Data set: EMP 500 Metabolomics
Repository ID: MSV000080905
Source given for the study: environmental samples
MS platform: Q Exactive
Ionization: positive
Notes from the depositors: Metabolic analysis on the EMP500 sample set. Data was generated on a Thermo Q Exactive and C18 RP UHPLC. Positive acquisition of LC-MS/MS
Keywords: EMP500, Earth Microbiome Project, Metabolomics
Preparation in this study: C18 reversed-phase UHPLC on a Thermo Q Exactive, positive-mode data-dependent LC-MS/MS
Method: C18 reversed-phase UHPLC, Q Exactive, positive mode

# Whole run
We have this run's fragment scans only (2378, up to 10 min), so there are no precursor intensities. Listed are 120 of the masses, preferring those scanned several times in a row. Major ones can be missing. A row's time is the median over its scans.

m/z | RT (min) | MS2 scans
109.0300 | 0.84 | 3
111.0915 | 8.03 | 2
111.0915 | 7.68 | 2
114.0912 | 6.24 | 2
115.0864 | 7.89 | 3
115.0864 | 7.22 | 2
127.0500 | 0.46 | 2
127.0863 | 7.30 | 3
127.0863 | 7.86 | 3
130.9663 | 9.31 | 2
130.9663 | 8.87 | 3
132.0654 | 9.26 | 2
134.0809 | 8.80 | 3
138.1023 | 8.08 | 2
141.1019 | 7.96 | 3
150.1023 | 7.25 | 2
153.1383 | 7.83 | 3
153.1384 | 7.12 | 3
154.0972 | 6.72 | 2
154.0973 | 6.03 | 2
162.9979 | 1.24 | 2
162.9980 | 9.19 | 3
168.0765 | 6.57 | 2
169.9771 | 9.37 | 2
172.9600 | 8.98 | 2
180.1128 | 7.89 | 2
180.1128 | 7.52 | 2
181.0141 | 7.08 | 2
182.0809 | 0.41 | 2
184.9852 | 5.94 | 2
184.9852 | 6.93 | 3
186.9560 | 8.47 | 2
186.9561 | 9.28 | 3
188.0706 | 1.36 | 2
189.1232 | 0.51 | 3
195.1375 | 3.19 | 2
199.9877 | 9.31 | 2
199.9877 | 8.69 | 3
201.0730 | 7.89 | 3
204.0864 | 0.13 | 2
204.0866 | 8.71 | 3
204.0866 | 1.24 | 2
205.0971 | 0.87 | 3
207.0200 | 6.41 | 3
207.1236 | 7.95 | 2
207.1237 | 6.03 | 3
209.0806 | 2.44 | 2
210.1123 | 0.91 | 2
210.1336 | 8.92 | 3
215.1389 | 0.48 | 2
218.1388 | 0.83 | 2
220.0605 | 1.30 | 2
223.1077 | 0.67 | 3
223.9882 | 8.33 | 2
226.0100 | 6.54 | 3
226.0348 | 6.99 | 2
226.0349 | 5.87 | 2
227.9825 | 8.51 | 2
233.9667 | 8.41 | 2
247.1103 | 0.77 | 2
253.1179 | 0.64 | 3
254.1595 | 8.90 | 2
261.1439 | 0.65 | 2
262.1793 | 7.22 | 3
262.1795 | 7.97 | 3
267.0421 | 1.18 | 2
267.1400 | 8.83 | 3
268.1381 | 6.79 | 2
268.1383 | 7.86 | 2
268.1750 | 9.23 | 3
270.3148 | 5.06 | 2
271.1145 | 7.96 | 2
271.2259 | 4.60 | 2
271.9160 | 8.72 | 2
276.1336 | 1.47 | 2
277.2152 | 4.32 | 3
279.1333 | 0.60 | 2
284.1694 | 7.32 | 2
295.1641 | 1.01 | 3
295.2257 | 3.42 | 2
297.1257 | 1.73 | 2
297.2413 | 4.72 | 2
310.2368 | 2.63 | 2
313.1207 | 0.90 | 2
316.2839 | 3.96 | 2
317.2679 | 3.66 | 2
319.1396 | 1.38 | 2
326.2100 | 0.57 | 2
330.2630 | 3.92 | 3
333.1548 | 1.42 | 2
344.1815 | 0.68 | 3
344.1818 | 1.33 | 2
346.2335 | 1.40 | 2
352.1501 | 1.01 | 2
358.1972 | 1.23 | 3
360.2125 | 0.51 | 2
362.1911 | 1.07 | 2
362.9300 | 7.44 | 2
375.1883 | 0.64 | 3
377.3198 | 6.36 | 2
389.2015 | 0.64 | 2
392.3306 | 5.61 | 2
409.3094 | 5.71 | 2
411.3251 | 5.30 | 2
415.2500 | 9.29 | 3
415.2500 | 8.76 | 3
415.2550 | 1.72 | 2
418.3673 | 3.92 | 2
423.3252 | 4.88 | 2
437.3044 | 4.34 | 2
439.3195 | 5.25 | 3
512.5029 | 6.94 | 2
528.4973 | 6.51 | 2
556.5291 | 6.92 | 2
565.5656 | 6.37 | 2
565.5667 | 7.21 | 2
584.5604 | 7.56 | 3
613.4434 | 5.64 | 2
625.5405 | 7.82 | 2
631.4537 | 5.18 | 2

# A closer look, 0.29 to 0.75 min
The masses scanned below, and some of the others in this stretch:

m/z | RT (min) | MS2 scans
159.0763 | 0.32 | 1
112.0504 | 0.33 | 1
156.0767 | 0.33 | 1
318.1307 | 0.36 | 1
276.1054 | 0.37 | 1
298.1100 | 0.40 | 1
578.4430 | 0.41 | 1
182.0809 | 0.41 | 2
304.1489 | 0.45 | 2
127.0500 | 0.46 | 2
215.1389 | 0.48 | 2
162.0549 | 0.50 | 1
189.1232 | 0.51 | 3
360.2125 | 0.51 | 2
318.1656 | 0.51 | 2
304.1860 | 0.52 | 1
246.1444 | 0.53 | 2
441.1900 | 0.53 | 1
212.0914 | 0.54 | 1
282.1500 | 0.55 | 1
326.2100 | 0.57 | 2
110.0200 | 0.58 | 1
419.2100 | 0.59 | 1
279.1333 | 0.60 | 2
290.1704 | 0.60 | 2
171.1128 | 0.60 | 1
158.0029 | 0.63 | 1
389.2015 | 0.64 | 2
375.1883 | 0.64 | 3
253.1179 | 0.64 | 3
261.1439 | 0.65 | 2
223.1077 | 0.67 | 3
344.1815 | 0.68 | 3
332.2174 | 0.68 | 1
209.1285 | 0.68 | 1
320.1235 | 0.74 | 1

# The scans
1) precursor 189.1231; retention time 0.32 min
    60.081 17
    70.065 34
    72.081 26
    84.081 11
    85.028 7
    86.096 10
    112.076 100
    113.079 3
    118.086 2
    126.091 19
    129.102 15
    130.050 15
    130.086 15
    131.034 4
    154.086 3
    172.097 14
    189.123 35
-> Composition C8H17N2O3+; not identified further.

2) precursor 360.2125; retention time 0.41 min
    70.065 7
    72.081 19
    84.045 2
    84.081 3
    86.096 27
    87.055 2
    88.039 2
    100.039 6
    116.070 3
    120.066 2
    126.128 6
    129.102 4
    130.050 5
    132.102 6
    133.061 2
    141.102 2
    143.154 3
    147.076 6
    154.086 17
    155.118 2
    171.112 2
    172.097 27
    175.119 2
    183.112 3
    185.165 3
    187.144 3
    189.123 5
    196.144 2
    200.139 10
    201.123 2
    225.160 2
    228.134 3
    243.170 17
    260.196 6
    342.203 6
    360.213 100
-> Composition C16H30N3O6+; not identified further.

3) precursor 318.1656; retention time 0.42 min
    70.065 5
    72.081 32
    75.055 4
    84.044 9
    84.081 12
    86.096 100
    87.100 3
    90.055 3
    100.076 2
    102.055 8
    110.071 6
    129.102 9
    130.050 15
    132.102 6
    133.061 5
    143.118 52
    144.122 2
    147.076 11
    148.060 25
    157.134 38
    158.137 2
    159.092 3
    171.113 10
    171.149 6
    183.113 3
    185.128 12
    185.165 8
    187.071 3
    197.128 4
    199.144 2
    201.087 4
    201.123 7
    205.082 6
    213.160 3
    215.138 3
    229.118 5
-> Ion C13H24N3O6+, likely [M+H]+ of C13H23N3O6; structure open. Class: Polypeptides.

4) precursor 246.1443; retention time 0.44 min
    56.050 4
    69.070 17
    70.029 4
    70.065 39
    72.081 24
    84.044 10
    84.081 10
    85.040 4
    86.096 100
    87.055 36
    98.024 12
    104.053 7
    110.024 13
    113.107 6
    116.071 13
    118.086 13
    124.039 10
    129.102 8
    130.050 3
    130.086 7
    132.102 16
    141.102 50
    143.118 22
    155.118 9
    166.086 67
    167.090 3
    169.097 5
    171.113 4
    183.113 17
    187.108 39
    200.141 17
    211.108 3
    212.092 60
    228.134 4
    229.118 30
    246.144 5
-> Ion C10H20N3O4+, likely [M+H]+ of C10H19N3O4; structure open. Class: Carboxylic acids and derivatives.
Candidates for C10H19N3O4 [M+H]+, with the chance of each:
- Asparaginyl-Isoleucine, CCC(C)C(NC(=O)C(N)CC(N)=O)C(=O)O (18%)
- Asn-Leu, CC(C)CC(NC(=O)C(N)CC(N)=O)C(=O)O (4%)
- something else (78%)

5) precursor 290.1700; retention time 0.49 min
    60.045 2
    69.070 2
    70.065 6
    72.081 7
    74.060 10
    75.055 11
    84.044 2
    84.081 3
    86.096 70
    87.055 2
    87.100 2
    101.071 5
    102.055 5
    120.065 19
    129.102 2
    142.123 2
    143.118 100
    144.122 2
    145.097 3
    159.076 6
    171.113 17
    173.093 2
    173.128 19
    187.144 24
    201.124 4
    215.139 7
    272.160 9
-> Ion C12H24N3O5+, likely [M+H]+ of C12H23N3O5; structure open.
Candidates for C12H23N3O5 [M+H]+, with the chance of each:
- Gly-Ile-Thr, CCC(C)C(NC(=O)CN)C(=O)NC(C(=O)O)C(C)O (23%)
- Gly-Leu-Thr, CC(C)CC(NC(=O)CN)C(=O)NC(C(=O)O)C(C)O (5%)
- something else (72%)

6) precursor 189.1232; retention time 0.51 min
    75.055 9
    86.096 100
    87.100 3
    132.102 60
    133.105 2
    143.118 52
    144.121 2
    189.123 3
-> Ion C8H17N2O3+, likely [M+H]+ of C8H16N2O3; structure open. Class: Carboxylic acids and derivatives.
Candidates for C8H16N2O3 [M+H]+, with the chance of each:
- Gly-Ile, CCC(C)C(NC(=O)CN)C(=O)O (16%)
- Gly-Leu, CC(C)CC(NC(=O)CN)C(=O)O (12%)
- something else (72%)

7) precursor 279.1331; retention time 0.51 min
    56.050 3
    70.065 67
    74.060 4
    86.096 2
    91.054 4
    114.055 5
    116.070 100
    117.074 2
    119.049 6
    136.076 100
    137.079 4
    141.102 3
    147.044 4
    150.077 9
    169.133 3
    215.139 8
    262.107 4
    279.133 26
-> C14H18N2O4, seen as [M+H]+. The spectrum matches tyrosyl-proline, NC(Cc1ccc(O)cc1)C(=O)N1CCCC1C(=O)O (MSI level 2).

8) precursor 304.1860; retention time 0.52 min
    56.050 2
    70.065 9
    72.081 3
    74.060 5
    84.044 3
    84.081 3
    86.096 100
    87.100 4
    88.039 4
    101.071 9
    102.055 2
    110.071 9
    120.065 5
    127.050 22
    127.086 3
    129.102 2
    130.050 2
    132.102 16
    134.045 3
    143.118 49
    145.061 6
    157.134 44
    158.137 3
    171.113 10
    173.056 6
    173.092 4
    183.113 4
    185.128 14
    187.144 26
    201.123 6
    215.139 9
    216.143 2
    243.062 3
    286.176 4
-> Ion C13H26N3O5+, likely [M+H]+ of C13H25N3O5; structure open.

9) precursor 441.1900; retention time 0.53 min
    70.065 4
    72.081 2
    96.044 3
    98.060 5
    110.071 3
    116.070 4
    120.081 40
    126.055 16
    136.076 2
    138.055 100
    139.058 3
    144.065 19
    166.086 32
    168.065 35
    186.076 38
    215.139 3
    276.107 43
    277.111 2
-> By mass alone: 144.065 C6H10NO3+, 120.081 C8H10N+. Often a marker: 120.081 (phenylalanine immonium); isomers are possible.

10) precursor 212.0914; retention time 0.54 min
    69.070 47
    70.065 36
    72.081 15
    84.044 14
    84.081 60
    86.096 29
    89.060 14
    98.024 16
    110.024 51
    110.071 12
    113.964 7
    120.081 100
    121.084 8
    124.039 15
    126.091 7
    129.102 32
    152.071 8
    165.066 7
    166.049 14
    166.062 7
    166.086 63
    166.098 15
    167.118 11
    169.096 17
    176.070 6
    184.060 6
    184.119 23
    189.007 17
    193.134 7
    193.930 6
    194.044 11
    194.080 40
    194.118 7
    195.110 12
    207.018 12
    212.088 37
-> Ion C10H14NO4+, likely [M+H]+ of C10H13NO4; structure open.

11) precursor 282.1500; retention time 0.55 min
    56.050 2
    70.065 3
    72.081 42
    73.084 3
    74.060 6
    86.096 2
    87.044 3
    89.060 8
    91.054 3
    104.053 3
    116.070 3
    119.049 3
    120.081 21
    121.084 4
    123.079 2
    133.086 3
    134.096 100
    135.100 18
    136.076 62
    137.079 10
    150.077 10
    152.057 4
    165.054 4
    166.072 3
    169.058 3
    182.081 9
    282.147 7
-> By mass alone: 134.096 C9H12N+, 120.081 C8H10N+, 89.060 C4H9O2+, 74.060 C3H8NO+, 72.081 C4H10N+. Often a marker: 120.081 (phenylalanine immonium); isomers are possible. Ranked ion formulas (unconfirmed): C18H20NO2+, score 0.11.

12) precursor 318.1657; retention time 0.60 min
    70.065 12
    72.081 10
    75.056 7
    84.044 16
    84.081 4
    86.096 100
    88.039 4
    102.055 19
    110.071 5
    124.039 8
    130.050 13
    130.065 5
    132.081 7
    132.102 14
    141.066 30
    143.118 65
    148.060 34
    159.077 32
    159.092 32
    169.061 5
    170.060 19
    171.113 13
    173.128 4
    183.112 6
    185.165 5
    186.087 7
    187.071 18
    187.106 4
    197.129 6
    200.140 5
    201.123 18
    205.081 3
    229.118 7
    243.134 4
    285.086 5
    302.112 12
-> Ion C13H24N3O6+, likely [M+H]+ of C13H23N3O6; structure open.

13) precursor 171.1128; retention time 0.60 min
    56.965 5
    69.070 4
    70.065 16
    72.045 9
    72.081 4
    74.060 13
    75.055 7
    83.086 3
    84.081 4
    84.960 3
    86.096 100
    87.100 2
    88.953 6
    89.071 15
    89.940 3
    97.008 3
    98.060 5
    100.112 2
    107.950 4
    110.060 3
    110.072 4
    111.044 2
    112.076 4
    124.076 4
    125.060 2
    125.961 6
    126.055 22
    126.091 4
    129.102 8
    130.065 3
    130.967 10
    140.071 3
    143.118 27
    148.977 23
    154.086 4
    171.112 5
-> Losses from the precursor: CO to 143.118, C2H7N to 126.055. Ion C8H15N2O2+, likely [M+H]+ of C8H14N2O2; structure open.

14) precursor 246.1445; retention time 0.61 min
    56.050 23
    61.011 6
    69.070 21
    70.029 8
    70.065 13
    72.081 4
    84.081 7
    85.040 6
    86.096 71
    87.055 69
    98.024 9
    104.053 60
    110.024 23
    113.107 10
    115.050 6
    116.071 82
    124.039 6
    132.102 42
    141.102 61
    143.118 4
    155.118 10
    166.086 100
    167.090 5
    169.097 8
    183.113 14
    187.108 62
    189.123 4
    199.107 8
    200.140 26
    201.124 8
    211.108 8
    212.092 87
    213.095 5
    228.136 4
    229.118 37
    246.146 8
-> Ion C10H20N3O4+, likely [M+H]+ of C10H19N3O4; structure open.
Candidates for C10H19N3O4 [M+H]+, with the chance of each:
- Asparaginyl-Isoleucine, CCC(C)C(NC(=O)C(N)CC(N)=O)C(=O)O (7%)
- Asn-Leu, CC(C)CC(NC(=O)C(N)CC(N)=O)C(=O)O (5%)
- something else (88%)

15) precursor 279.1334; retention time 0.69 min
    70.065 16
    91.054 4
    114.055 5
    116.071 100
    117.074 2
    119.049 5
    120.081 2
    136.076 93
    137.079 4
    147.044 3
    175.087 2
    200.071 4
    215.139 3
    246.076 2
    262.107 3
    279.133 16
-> [M+H]+, C14H18N2O4, NC(Cc1ccc(O)cc1)C(=O)N1CCCC1C(=O)O, tyrosyl-proline [level 2] Regioisomers cannot be ruled out by MS2.

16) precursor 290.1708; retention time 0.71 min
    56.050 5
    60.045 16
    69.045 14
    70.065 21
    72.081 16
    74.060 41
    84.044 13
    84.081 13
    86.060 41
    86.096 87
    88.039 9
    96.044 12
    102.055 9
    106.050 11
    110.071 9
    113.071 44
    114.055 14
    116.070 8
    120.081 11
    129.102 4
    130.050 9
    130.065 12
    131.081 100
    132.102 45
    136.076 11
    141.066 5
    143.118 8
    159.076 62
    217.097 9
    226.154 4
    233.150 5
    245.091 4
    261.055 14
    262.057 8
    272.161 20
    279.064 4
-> Ion C12H24N3O5+, likely [M+H]+ of C12H23N3O5; structure open. Class: Carboxylic acids and derivatives.
Candidates for C12H23N3O5 [M+H]+, with the chance of each:
- Gly-Thr-Leu, CC(C)CC(NC(=O)C(NC(=O)CN)C(C)O)C(=O)O (12%)
- Ser-Ala-Leu, CC(C)CC(NC(=O)C(C)NC(=O)C(N)CO)C(=O)O (3%)
- something else (85%)

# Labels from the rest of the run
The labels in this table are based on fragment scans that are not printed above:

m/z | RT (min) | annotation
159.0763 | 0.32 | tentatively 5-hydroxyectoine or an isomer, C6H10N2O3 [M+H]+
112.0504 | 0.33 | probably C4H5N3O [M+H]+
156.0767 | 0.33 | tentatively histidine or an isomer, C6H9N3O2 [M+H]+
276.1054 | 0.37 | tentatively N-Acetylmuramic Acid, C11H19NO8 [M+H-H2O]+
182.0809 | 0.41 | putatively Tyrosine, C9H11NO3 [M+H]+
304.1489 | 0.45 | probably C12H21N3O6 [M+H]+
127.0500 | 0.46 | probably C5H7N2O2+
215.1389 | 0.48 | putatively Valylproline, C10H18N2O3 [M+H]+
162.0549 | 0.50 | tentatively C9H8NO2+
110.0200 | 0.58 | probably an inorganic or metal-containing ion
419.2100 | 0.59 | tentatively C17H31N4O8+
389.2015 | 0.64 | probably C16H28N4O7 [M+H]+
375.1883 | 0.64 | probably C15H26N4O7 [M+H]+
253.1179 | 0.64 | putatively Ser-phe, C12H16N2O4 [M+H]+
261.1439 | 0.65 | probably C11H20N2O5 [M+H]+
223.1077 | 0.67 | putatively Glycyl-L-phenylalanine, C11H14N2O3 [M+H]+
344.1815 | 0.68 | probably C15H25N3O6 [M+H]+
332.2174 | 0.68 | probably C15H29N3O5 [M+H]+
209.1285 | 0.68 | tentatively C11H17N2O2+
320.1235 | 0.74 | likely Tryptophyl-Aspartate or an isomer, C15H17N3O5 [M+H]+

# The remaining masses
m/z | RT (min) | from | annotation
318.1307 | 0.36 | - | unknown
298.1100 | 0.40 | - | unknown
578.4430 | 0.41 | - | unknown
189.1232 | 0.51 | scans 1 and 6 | probably C8H16N2O3 [M+H]+
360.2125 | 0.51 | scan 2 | C16H30N3O6+
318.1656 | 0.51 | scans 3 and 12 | probably C13H23N3O6 [M+H]+
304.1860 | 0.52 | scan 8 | probably C13H25N3O5 [M+H]+
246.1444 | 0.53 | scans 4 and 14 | probably C10H19N3O4 [M+H]+
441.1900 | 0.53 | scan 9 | unknown
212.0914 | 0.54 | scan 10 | probably C10H13NO4 [M+H]+
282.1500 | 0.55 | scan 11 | unknown
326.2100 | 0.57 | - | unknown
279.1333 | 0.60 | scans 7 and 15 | putatively tyrosyl-proline, C14H18N2O4 [M+H]+
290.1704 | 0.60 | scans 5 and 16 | probably C12H23N3O5 [M+H]+
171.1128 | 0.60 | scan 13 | probably C8H14N2O2 [M+H]+
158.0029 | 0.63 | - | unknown